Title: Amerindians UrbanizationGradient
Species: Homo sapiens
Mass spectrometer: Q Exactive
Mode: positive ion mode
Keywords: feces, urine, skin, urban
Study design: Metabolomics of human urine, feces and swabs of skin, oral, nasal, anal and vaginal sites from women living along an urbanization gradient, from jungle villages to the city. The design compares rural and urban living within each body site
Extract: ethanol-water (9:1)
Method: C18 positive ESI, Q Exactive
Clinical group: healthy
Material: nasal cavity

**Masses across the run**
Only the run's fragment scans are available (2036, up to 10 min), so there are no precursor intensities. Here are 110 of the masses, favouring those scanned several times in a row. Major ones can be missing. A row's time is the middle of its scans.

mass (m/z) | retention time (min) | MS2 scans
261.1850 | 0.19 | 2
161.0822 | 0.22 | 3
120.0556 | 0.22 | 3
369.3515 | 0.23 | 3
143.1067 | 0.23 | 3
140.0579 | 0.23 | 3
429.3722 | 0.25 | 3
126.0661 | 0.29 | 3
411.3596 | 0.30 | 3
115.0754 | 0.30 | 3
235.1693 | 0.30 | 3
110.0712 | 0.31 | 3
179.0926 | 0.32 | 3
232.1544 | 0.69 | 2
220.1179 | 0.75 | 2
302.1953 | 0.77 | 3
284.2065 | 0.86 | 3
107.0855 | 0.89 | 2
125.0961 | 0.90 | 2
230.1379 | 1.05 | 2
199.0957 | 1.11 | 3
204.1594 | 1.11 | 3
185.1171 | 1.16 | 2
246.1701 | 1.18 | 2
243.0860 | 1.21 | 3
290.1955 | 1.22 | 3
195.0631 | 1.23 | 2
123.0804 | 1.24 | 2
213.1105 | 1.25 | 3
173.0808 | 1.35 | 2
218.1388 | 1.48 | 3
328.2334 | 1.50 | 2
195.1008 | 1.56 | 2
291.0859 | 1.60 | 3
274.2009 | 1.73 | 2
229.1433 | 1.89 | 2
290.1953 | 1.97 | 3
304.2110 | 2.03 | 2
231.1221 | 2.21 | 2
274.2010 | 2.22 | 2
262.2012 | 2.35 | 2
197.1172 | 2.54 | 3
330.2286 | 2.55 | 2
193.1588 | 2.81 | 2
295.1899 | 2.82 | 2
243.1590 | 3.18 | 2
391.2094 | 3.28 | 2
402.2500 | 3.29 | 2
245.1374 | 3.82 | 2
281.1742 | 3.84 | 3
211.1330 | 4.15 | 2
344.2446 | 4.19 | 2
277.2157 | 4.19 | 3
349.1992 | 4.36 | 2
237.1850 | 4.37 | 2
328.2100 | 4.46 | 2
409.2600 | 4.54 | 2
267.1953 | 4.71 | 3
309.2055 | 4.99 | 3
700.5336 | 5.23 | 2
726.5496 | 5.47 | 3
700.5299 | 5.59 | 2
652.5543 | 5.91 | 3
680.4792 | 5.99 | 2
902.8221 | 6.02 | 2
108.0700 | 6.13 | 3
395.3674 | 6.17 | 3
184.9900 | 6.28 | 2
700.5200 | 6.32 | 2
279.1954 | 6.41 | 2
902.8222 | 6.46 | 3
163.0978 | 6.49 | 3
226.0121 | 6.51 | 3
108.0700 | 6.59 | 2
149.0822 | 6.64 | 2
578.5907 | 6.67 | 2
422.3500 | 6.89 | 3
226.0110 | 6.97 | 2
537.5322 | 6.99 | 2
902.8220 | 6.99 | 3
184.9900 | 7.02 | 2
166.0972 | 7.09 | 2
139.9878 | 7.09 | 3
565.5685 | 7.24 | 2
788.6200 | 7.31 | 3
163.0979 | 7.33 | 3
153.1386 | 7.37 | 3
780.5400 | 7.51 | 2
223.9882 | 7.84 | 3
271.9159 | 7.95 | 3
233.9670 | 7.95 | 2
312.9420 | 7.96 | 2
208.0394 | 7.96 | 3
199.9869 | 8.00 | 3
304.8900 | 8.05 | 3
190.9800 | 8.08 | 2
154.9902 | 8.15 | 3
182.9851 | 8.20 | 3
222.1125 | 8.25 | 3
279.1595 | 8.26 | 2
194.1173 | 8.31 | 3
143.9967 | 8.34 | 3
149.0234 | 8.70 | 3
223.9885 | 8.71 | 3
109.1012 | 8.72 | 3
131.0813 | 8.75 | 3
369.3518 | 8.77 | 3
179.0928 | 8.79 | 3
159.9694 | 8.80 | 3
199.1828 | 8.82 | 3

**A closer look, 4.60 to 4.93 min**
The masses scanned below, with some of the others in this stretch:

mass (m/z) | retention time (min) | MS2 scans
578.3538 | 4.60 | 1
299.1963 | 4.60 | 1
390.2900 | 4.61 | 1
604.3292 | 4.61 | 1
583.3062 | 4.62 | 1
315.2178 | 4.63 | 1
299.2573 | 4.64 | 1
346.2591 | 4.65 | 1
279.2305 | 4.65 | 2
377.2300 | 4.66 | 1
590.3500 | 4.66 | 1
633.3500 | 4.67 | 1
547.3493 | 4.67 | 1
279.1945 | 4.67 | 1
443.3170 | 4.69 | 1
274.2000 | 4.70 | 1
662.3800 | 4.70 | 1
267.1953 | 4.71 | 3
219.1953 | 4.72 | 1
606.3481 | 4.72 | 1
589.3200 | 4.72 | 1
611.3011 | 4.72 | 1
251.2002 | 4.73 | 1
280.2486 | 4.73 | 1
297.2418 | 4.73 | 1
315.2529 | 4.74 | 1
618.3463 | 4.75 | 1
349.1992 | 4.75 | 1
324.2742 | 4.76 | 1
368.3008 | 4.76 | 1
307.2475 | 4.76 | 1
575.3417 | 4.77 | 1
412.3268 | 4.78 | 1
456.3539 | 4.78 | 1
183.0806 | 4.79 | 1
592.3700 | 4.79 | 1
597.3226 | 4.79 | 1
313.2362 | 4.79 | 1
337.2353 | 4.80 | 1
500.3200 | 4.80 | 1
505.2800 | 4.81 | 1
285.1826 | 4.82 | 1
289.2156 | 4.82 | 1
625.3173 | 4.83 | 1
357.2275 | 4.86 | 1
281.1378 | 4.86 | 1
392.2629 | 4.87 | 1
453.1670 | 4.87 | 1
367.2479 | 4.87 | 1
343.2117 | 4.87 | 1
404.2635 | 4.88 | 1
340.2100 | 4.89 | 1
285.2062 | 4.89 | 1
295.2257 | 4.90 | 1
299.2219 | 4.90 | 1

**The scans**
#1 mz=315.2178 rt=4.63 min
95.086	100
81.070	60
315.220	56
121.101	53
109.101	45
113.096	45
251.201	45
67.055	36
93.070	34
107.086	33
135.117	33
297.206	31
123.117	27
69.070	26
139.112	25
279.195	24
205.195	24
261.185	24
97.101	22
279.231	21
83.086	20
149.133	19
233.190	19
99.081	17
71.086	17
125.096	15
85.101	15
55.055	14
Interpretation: C17H30O5, [M+H]+: O=C(O)CCCCCCCCCCC(=O)CCCCC(=O)O or an isomer (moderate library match). Shorthand FA 17:2;O3. Chain isomers are possible. Compound class: Lipids and lipid-like molecules / Fatty Acyls.
Peak formulas, by exact mass: 55.055: C4H7+; 67.055: C5H7+; 69.070: C5H9+; 81.070: C6H9+; 83.086: C6H11+; 93.070: C7H9+; 95.086: C7H11+; 97.101: C7H13+; 107.086: C8H11+; 109.101: C8H13+; 123.117: C9H15+; 135.117: C10H15+; 149.133: C11H17+; 233.190: C16H25O+; 251.201: C16H27O2+; 261.185: C17H25O2+; 279.195: C17H27O3+; 297.206: C17H29O4+; 315.220: precursor

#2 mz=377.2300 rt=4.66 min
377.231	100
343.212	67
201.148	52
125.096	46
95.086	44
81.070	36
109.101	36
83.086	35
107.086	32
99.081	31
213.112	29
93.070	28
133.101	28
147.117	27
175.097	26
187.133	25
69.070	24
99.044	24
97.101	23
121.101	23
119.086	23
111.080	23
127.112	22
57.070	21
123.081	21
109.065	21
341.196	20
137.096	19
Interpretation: Best ion formula, uncertain: C22H33O5+. A better scan would help confirm this. Confidence 0.88.
Peak formulas, by exact mass: 57.070: C4H9+; 69.070: C5H9+; 81.070: C6H9+; 83.086: C6H11+; 93.070: C7H9+; 95.086: C7H11+; 97.101: C7H13+; 99.044: C5H7O2+; 99.081: C6H11O+; 107.086: C8H11+; 109.065: C7H9O+; 109.101: C8H13+; 111.080: C7H11O+; 119.086: C9H11+; 127.112: C8H15O+; 137.096: C9H13O+; 147.117: C11H15+; 175.097: C8H15O4+; 187.133: C10H19O3+; 201.148: C11H21O3+; 213.112: C11H17O4+; 377.231: precursor
Possible structures for C22H32O5 [M+H]+ (probability): CCC(O)C=CC(C=O)C(CC=CCC=CCC=CCCC(=O)O)C(C)=O, p=0.05; 10-(2,5-dioxooxolan-3-yl)octadeca-8,12,15-trienoic acid, CCC=CCC=CCC(C=CCCCCCCC(=O)O)C1CC(=O)OC1=O, p=0.04; 13-epi-13-D4t-NeuroP, CCC1C(=O)CC(O)C1C=CC(O)CC=CCC=CCC=CCCC(=O)O, p=0.03; something else, p=0.88

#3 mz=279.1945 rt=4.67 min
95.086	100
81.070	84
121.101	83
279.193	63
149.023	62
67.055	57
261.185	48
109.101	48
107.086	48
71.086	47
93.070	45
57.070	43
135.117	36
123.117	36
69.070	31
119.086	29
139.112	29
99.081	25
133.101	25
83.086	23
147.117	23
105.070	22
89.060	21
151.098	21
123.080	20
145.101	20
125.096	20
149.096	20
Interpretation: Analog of FA 18:3;O; mass difference -16.0313, -CH4. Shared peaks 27, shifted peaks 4. That gives C17H26O3 ([M+H]+). The link is tentative.
Peak formulas, by exact mass: 57.070: C4H9+; 67.055: C5H7+; 69.070: C5H9+; 71.086: C5H11+; 81.070: C6H9+; 83.086: C6H11+; 93.070: C7H9+; 95.086: C7H11+; 99.081: C6H11O+; 105.070: C8H9+; 107.086: C8H11+; 109.101: C8H13+; 119.086: C9H11+; 123.117: C9H15+; 135.117: C10H15+; 145.101: C11H13+; 147.117: C11H15+; 149.096: C10H13O+; 261.185: C17H25O2+; 279.193: precursor

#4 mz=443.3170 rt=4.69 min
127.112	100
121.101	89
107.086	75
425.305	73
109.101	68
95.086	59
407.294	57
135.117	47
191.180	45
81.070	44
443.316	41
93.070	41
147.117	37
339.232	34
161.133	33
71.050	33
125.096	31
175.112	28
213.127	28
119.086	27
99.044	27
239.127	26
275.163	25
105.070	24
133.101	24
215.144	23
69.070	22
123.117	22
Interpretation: Ion formula C28H43O4+; adduct and structure open. Confidence 1.00.
Peak formulas, by exact mass: 69.070: C5H9+; 71.050: C4H7O+; 81.070: C6H9+; 93.070: C7H9+; 95.086: C7H11+; 99.044: C5H7O2+; 105.070: C8H9+; 107.086: C8H11+; 109.101: C8H13+; 119.086: C9H11+; 123.117: C9H15+; 127.112: C8H15O+; 135.117: C10H15+; 147.117: C11H15+; 161.133: C12H17+; 175.112: C12H15O+; 191.180: C14H23+; 213.127: C15H17O+; 215.144: C15H19O+; 239.127: C13H19O4+; 275.163: C17H23O3+; 339.232: C23H31O2+; 407.294: C28H39O2+; 425.305: C28H41O3+; 443.316: precursor

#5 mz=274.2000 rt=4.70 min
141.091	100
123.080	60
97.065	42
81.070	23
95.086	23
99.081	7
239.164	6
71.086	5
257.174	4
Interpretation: C14H28NO4+; most likely C14H24O4 as [M+NH4]+. No structure assigned. Confidence 0.99.
Peak formulas, by exact mass: 71.086: C5H11+; 81.070: C6H9+; 95.086: C7H11+; 97.065: C6H9O+; 99.081: C6H11O+; 141.091: C8H13O2+; 239.164: C14H23O3+

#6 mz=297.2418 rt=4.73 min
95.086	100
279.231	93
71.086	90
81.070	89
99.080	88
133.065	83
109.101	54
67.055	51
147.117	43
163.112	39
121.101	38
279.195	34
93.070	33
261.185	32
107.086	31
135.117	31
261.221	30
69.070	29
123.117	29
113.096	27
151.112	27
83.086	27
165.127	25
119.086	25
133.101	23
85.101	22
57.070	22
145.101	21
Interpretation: Ion formula C18H33O3+; adduct and structure open. Confidence 1.00.
Peak formulas, by exact mass: 57.070: C4H9+; 67.055: C5H7+; 69.070: C5H9+; 71.086: C5H11+; 81.070: C6H9+; 83.086: C6H11+; 85.101: C6H13+; 93.070: C7H9+; 95.086: C7H11+; 99.080: C6H11O+; 107.086: C8H11+; 109.101: C8H13+; 113.096: C7H13O+; 119.086: C9H11+; 123.117: C9H15+; 133.065: C9H9O+; 135.117: C10H15+; 145.101: C11H13+; 147.117: C11H15+; 151.112: C10H15O+; 163.112: C11H15O+; 165.127: C11H17O+; 261.221: C18H29O+; 279.231: C18H31O2+

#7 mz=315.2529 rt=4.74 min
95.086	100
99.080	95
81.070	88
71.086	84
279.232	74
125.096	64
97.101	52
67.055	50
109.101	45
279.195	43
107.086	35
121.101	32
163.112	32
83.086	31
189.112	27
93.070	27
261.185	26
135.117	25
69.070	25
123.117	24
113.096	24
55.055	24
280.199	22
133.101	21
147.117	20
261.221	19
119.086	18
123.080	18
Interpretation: C18H35O4+; most likely C18H34O4 as [M+H]+. No structure assigned. Confidence 0.96. Likely class: Fatty Acyls.
Peak formulas, by exact mass: 55.055: C4H7+; 67.055: C5H7+; 69.070: C5H9+; 71.086: C5H11+; 81.070: C6H9+; 83.086: C6H11+; 93.070: C7H9+; 95.086: C7H11+; 97.101: C7H13+; 99.080: C6H11O+; 107.086: C8H11+; 109.101: C8H13+; 113.096: C7H13O+; 119.086: C9H11+; 123.117: C9H15+; 135.117: C10H15+; 147.117: C11H15+; 163.112: C11H15O+; 189.112: C9H17O4+; 261.221: C18H29O+; 279.232: C18H31O2+

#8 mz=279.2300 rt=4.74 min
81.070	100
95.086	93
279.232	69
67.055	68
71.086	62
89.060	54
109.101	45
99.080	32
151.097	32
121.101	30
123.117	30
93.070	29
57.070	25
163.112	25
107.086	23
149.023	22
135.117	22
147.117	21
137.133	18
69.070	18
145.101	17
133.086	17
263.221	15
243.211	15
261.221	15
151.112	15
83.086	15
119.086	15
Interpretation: Ion formula C18H31O2+; adduct and structure open. Confidence 1.00. Likely class: Fatty Acyls.
Peak formulas, by exact mass: 57.070: C4H9+; 67.055: C5H7+; 69.070: C5H9+; 71.086: C5H11+; 81.070: C6H9+; 83.086: C6H11+; 93.070: C7H9+; 95.086: C7H11+; 99.080: C6H11O+; 107.086: C8H11+; 109.101: C8H13+; 119.086: C9H11+; 123.117: C9H15+; 135.117: C10H15+; 137.133: C10H17+; 145.101: C11H13+; 147.117: C11H15+; 151.112: C10H15O+; 163.112: C11H15O+; 243.211: C18H27+; 261.221: C18H29O+; 279.232: precursor

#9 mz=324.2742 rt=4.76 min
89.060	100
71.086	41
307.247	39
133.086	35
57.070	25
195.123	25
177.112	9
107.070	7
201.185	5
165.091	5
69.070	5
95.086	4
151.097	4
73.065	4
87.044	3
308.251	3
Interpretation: Tentatively CCCCCCCCOCCOCCOCCOCCO (C16H34O5, [M+NH4]+). Confidence 0.65. Likely class: Organooxygen compounds.
Peak formulas, by exact mass: 57.070: C4H9+; 69.070: C5H9+; 71.086: C5H11+; 89.060: C4H9O2+; 95.086: C7H11+; 107.070: C4H11O3+; 151.097: C6H15O4+; 177.112: C8H17O4+; 195.123: C8H19O5+; 307.247: C16H35O5+
Possible structures for C16H34O5 [M+NH4]+ (probability): CCCCCCCCOCCOCCOCCOCCO, p=0.65; something else, p=0.35

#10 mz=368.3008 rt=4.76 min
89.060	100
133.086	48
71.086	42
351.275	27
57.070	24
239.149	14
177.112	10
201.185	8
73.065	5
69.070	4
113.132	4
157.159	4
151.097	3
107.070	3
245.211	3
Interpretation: C18H42NO6+; most likely C18H38O6 as [M+NH4]+. No structure assigned. Confidence 1.00. Likely class: Organooxygen compounds.
Peak formulas, by exact mass: 57.070: C4H9+; 69.070: C5H9+; 71.086: C5H11+; 73.065: C4H9O+; 89.060: C4H9O2+; 113.132: C8H17+; 157.159: C10H21O+; 177.112: C8H17O4+; 201.185: C12H25O2+; 239.149: C10H23O6+; 351.275: C18H39O6+
Possible structures for C18H38O6 [M+NH4]+ (probability): 3,6,9,12,15-Pentaoxatricosan-1-ol, CCCCCCCCOCCOCCOCCOCCOCCO, p=0.29; CCC(C)CCCCOCCOCCOCCOCCOCCO, p=0.11; something else, p=0.60

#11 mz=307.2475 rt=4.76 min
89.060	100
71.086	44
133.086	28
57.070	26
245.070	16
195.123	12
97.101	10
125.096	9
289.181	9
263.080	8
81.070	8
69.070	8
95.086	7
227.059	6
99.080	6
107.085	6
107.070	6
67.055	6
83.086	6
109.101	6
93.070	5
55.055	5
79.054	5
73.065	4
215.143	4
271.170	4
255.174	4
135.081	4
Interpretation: Comes out with scan 9, and together they fit one molecule, C16H34O5, as [M+NH4]+ there and [M+H]+ here. The ion is then C16H35O5+.
Peak formulas, by exact mass: 55.055: C4H7+; 57.070: C4H9+; 67.055: C5H7+; 69.070: C5H9+; 71.086: C5H11+; 73.065: C4H9O+; 79.054: C6H7+; 81.070: C6H9+; 83.086: C6H11+; 89.060: C4H9O2+; 93.070: C7H9+; 95.086: C7H11+; 97.101: C7H13+; 99.080: C6H11O+; 107.070: C4H11O3+; 107.085: C8H11+; 109.101: C8H13+; 195.123: C8H19O5+
Possible structures for C16H34O5 [M+H]+ (probability): CCCCCCCCOCCOCCOCCOCCO, p=0.43; 2-[2-[2-[2-(3-methylheptoxy)ethoxy]ethoxy]ethoxy]ethanol, CCCCC(C)CCOCCOCCOCCOCCO, p=0.03; 2-[2-[2-[2-(2-methylheptoxy)ethoxy]ethoxy]ethoxy]ethanol, CCCCCC(C)COCCOCCOCCOCCO, p=0.03; something else, p=0.51

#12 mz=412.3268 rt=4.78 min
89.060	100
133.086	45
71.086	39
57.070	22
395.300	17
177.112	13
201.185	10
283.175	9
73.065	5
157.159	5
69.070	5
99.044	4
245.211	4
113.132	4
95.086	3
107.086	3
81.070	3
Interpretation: C20H46NO7+; most likely C20H42O7 as [M+NH4]+. No structure assigned. Confidence 0.97. Likely class: Organooxygen compounds.
Peak formulas, by exact mass: 57.070: C4H9+; 69.070: C5H9+; 71.086: C5H11+; 73.065: C4H9O+; 89.060: C4H9O2+; 99.044: C5H7O2+; 157.159: C10H21O+; 177.112: C8H17O4+; 201.185: C12H25O2+; 283.175: C12H27O7+; 395.300: C20H43O7+
Possible structures for C20H42O7 [M+NH4]+ (probability): CCCCCCCCOCCOCCOCCOCCOCCOCCO, p=0.47; CCCCC(CC)COCCOCCOCCOCCOCCOCCO, p=0.04; something else, p=0.49

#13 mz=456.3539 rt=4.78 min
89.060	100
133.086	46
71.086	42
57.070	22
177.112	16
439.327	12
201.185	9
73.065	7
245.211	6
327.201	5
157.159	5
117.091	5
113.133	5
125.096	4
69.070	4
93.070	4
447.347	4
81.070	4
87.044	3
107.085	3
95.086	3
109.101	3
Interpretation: C22H50NO8+; most likely C22H46O8 as [M+NH4]+. No structure assigned. Confidence 1.00.
Peak formulas, by exact mass: 57.070: C4H9+; 69.070: C5H9+; 71.086: C5H11+; 73.065: C4H9O+; 89.060: C4H9O2+; 113.133: C8H17+; 117.091: C6H13O2+; 157.159: C10H21O+; 177.112: C8H17O4+; 201.185: C12H25O2+; 245.211: C14H29O3+; 327.201: C14H31O8+; 439.327: C22H47O8+
Possible structures for C22H46O8 [M+NH4]+ (probability): CCCCCCCCOCCOCCOCCOCCOCCOCCOCCO, p=0.37; CCCCC(CC)COCCOCCOCCOCCOCCOCCOCCO, p=0.06; something else, p=0.57

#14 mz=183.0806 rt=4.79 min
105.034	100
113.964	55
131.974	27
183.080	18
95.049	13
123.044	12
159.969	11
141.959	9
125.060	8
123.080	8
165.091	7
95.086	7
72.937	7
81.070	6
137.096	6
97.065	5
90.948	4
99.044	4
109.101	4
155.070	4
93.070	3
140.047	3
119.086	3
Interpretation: C13H10O, seen as [M+H]+; assigned to Benzophenone, O=C(c1ccccc1)c1ccccc1. Confidence 0.93.
Peak formulas, by exact mass: 95.049: C6H7O+; 105.034: C7H5O+ benzoyl; 183.080: precursor
Possible structures for C13H10O [M+H]+ (probability): Benzophenone, O=C(c1ccccc1)c1ccccc1, p=0.93; something else, p=0.07

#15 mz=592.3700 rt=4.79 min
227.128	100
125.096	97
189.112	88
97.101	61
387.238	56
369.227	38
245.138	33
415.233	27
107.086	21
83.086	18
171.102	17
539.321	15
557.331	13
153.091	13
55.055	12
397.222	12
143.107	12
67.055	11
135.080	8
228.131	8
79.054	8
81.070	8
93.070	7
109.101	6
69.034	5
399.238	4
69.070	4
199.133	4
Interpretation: C29H54NO11+; most likely C29H50O11 as [M+NH4]+. No structure assigned. Confidence 1.00.
Peak formulas, by exact mass: 55.055: C4H7+; 67.055: C5H7+; 69.034: C4H5O+; 69.070: C5H9+; 79.054: C6H7+; 81.070: C6H9+; 83.086: C6H11+; 93.070: C7H9+; 97.101: C7H13+; 107.086: C8H11+; 109.101: C8H13+; 135.080: C9H11O+; 143.107: C8H15O2+; 153.091: C9H13O2+; 171.102: C9H15O3+; 189.112: C9H17O4+; 199.133: C11H19O3+; 227.128: C12H19O4+; 245.138: C12H21O5+; 369.227: C20H33O6+; 387.238: C20H35O7+; 399.238: C21H35O7+; 415.233: C21H35O8+; 539.321: C29H47O9+; 557.331: C29H49O10+

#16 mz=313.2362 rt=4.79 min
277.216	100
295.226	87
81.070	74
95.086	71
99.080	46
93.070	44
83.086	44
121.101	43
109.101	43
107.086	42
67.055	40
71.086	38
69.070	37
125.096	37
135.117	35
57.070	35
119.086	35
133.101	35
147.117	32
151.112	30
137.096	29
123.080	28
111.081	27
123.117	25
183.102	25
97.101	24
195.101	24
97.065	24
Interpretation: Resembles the [M+H-H2O]+ spectrum of FA 18:2;O (m/z 279.2319); the precursor differs by +H2O2. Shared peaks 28, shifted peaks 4. That gives C18H33O4+. Treat the relationship as a lead only.
Peak formulas, by exact mass: 57.070: C4H9+; 67.055: C5H7+; 69.070: C5H9+; 71.086: C5H11+; 81.070: C6H9+; 83.086: C6H11+; 93.070: C7H9+; 95.086: C7H11+; 97.065: C6H9O+; 97.101: C7H13+; 99.080: C6H11O+; 107.086: C8H11+; 109.101: C8H13+; 111.081: C7H11O+; 119.086: C9H11+; 123.117: C9H15+; 135.117: C10H15+; 147.117: C11H15+; 183.102: C10H15O3+; 277.216: C18H29O2+; 295.226: C18H31O3+

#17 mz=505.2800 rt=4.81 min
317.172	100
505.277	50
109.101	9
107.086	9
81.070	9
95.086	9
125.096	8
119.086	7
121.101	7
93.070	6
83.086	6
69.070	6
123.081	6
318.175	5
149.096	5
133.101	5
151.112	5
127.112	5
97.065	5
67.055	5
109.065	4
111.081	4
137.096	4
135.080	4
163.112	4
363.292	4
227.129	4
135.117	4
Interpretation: C26H42NaO8+; most likely C26H42O8 as [M+Na]+. No structure assigned. Confidence 0.94.
Peak formulas, by exact mass: 67.055: C5H7+; 69.070: C5H9+; 81.070: C6H9+; 83.086: C6H11+; 93.070: C7H9+; 95.086: C7H11+; 97.065: C6H9O+; 107.086: C8H11+; 109.065: C7H9O+; 109.101: C8H13+; 111.081: C7H11O+; 119.086: C9H11+; 127.112: C8H15O+; 135.080: C9H11O+; 135.117: C10H15+; 137.096: C9H13O+; 149.096: C10H13O+; 151.112: C10H15O+; 163.112: C11H15O+; 227.129: C12H19O4+; 317.172: C17H26NaO4+; 363.292: C23H39O3+; 505.277: precursor

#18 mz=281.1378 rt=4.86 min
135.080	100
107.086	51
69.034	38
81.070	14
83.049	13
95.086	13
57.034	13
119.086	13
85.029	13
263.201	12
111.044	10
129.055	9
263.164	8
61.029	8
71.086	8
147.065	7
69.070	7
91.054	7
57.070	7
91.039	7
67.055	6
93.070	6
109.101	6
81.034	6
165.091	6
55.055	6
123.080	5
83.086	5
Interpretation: Ion formula C15H21O5+; adduct and structure open. Confidence 0.99.
Peak formulas, by exact mass: 55.055: C4H7+; 57.034: C3H5O+; 57.070: C4H9+; 61.029: C2H5O2+; 67.055: C5H7+; 69.034: C4H5O+; 69.070: C5H9+; 71.086: C5H11+; 81.034: C5H5O+; 81.070: C6H9+; 83.049: C5H7O+; 83.086: C6H11+; 85.029: C4H5O2+; 91.039: C3H7O3+; 91.054: C7H7+; 93.070: C7H9+; 95.086: C7H11+; 107.086: C8H11+; 109.101: C8H13+; 111.044: C6H7O2+; 119.086: C9H11+; 129.055: C6H9O3+; 135.080: C9H11O+; 147.065: C6H11O4+; 165.091: C10H13O2+
Possible structures for C15H22O6 [M+H-H2O]+ (probability): Cc1ccc(C2OC(CO)C(O)C(C(O)CO)O2)cc1C, p=0.09; Cc1ccc(C2OCC(O)C(C(O)C(O)CO)O2)c(C)c1, p=0.05; something else, p=0.86

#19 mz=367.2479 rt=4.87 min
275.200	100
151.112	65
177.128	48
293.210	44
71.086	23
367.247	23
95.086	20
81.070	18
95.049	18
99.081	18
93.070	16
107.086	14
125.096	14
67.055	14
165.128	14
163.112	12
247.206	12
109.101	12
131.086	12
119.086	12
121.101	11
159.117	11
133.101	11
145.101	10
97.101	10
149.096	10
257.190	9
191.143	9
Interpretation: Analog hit: FA 18:2;O3 | [M+H-H2O]+ | delta +56.0262 | +C3H4O. (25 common, 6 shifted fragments) Ion formula C21H35O5+. The link is tentative.
Peak formulas, by exact mass: 67.055: C5H7+; 81.070: C6H9+; 93.070: C7H9+; 95.049: C6H7O+; 95.086: C7H11+; 97.101: C7H13+; 107.086: C8H11+; 109.101: C8H13+; 119.086: C9H11+; 131.086: C10H11+; 145.101: C11H13+; 149.096: C10H13O+; 151.112: C10H15O+; 159.117: C12H15+; 163.112: C11H15O+; 165.128: C11H17O+; 177.128: C12H17O+; 191.143: C13H19O+; 257.190: C18H25O+; 275.200: C18H27O2+; 293.210: C18H29O3+; 367.247: precursor

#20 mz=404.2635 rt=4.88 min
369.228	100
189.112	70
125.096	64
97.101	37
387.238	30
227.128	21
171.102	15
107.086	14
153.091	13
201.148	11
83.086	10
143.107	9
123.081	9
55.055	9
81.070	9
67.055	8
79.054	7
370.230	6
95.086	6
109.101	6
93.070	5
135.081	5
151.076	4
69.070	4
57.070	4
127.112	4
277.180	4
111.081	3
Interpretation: C20H38NO7+; most likely C20H34O7 as [M+NH4]+. No structure assigned. Confidence 0.96.
Peak formulas, by exact mass: 55.055: C4H7+; 67.055: C5H7+; 69.070: C5H9+; 79.054: C6H7+; 81.070: C6H9+; 83.086: C6H11+; 93.070: C7H9+; 95.086: C7H11+; 97.101: C7H13+; 107.086: C8H11+; 109.101: C8H13+; 135.081: C9H11O+; 143.107: C8H15O2+; 151.076: C9H11O2+; 153.091: C9H13O2+; 171.102: C9H15O3+; 189.112: C9H17O4+; 201.148: C11H21O3+; 227.128: C12H19O4+; 369.228: C20H33O6+; 387.238: C20H35O7+

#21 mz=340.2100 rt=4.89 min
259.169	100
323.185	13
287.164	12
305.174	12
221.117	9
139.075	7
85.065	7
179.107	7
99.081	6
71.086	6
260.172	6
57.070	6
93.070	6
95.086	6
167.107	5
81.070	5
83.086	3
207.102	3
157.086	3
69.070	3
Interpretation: C18H30NO5+; most likely C18H26O5 as [M+NH4]+. No structure assigned. Confidence 0.96.
Peak formulas, by exact mass: 57.070: C4H9+; 71.086: C5H11+; 81.070: C6H9+; 85.065: C5H9O+; 93.070: C7H9+; 95.086: C7H11+; 99.081: C6H11O+; 139.075: C8H11O2+; 167.107: C10H15O2+; 179.107: C11H15O2+; 221.117: C13H17O3+; 259.169: C17H23O2+; 287.164: C18H23O3+; 305.174: C18H25O4+; 323.185: C18H27O5+

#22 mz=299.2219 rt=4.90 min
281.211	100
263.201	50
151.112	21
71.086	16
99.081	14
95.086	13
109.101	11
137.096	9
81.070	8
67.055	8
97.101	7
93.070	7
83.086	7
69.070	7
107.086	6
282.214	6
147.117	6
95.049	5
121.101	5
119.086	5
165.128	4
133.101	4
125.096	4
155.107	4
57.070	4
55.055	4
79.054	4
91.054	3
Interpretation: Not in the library, but it fragments like FA 18:2;O offset by +1.9793 = +O -CH2. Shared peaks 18, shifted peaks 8. So [M+H]+ of C17H30O4. The formula is firmer than the structure.
Peak formulas, by exact mass: 79.054: C6H7+; 81.070: C6H9+; 83.086: C6H11+; 93.070: C7H9+; 95.049: C6H7O+; 95.086: C7H11+; 97.101: C7H13+; 99.081: C6H11O+; 107.086: C8H11+; 109.101: C8H13+; 119.086: C9H11+; 137.096: C9H13O+; 147.117: C11H15+; 151.112: C10H15O+; 155.107: C9H15O2+; 165.128: C11H17O+; 263.201: C17H27O2+; 281.211: C17H29O3+

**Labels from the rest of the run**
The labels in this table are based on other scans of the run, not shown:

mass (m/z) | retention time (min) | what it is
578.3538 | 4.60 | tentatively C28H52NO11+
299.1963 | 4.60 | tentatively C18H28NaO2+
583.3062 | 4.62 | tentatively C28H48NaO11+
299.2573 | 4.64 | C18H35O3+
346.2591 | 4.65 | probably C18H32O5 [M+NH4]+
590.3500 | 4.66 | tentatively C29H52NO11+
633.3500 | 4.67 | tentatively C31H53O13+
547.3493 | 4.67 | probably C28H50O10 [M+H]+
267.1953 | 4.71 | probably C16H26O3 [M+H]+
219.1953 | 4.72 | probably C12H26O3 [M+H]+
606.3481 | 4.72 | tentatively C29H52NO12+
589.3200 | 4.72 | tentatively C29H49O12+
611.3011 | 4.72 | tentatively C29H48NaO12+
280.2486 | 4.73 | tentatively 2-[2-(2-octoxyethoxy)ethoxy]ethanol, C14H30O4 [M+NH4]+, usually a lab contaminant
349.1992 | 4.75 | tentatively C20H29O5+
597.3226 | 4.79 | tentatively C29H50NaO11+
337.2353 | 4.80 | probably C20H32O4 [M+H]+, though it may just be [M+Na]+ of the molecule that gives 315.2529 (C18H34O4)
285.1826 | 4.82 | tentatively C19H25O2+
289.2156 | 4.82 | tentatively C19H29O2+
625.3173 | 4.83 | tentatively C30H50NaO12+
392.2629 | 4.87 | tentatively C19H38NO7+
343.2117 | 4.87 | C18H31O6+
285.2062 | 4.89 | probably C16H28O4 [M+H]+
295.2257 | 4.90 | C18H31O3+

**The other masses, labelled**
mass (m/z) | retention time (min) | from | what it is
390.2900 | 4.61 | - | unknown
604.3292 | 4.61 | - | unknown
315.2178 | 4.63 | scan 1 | tentatively O=C(O)CCCCCCCCCCC(=O)CCCCC(=O)O or an isomer, C17H30O5 [M+H]+
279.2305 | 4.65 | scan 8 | C18H31O2+
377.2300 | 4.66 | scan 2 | tentatively C22H33O5+
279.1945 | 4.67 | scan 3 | probably C17H26O3 [M+H]+
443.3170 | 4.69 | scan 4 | C28H43O4+
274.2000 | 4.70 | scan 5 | probably C14H24O4 [M+NH4]+
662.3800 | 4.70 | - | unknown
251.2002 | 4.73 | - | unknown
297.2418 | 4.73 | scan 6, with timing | probably [M+H-H2O]+ of the molecule that gives 315.2529 (C18H34O4)
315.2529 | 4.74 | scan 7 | probably C18H34O4 [M+H]+
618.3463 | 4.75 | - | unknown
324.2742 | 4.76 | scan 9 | tentatively CCCCCCCCOCCOCCOCCOCCO, C16H34O5 [M+NH4]+, usually a lab contaminant
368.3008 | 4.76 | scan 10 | probably C18H38O6 [M+NH4]+, in a PEG-type series, so probably a contaminant
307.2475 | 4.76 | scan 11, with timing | probably [M+H]+ of the molecule that gives 324.2742 (tentatively CCCCCCCCOCCOCCOCCOCCO), usually a lab contaminant
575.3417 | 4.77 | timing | probably [M+H]+ of the molecule that gives 592.3700 (C29H50O11)
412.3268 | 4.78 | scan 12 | probably C20H42O7 [M+NH4]+, in a PEG-type series, so probably a contaminant
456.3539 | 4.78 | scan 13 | probably C22H46O8 [M+NH4]+, in a PEG-type series, so probably a contaminant
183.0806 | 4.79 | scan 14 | Benzophenone, C13H10O [M+H]+, usually a lab contaminant
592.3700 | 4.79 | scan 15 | probably C29H50O11 [M+NH4]+
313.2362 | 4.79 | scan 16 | C18H33O4+
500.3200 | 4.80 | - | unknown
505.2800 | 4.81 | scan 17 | probably C26H42O8 [M+Na]+
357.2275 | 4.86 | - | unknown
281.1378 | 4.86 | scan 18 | C15H21O5+
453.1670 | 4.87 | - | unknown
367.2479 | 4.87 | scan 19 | C21H35O5+
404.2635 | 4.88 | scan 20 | probably C20H34O7 [M+NH4]+
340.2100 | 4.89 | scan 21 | probably C18H26O5 [M+NH4]+
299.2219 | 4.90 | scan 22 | probably C17H30O4 [M+H]+

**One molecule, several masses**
- At 4.74 min, 2 masses probably come from one molecule, C18H34O4: 315.2529 [M+H]+ and 297.2418 [M+H-H2O]+.
- At 4.76 min, 2 masses probably come from one molecule, tentatively CCCCCCCCOCCOCCOCCOCCO (C16H34O5), usually a lab contaminant: 324.2742 [M+NH4]+ and 307.2475 [M+H]+.
- At 4.79 min, 2 masses probably come from one molecule, C29H50O11: 592.3700 [M+NH4]+ and 575.3417 [M+H]+.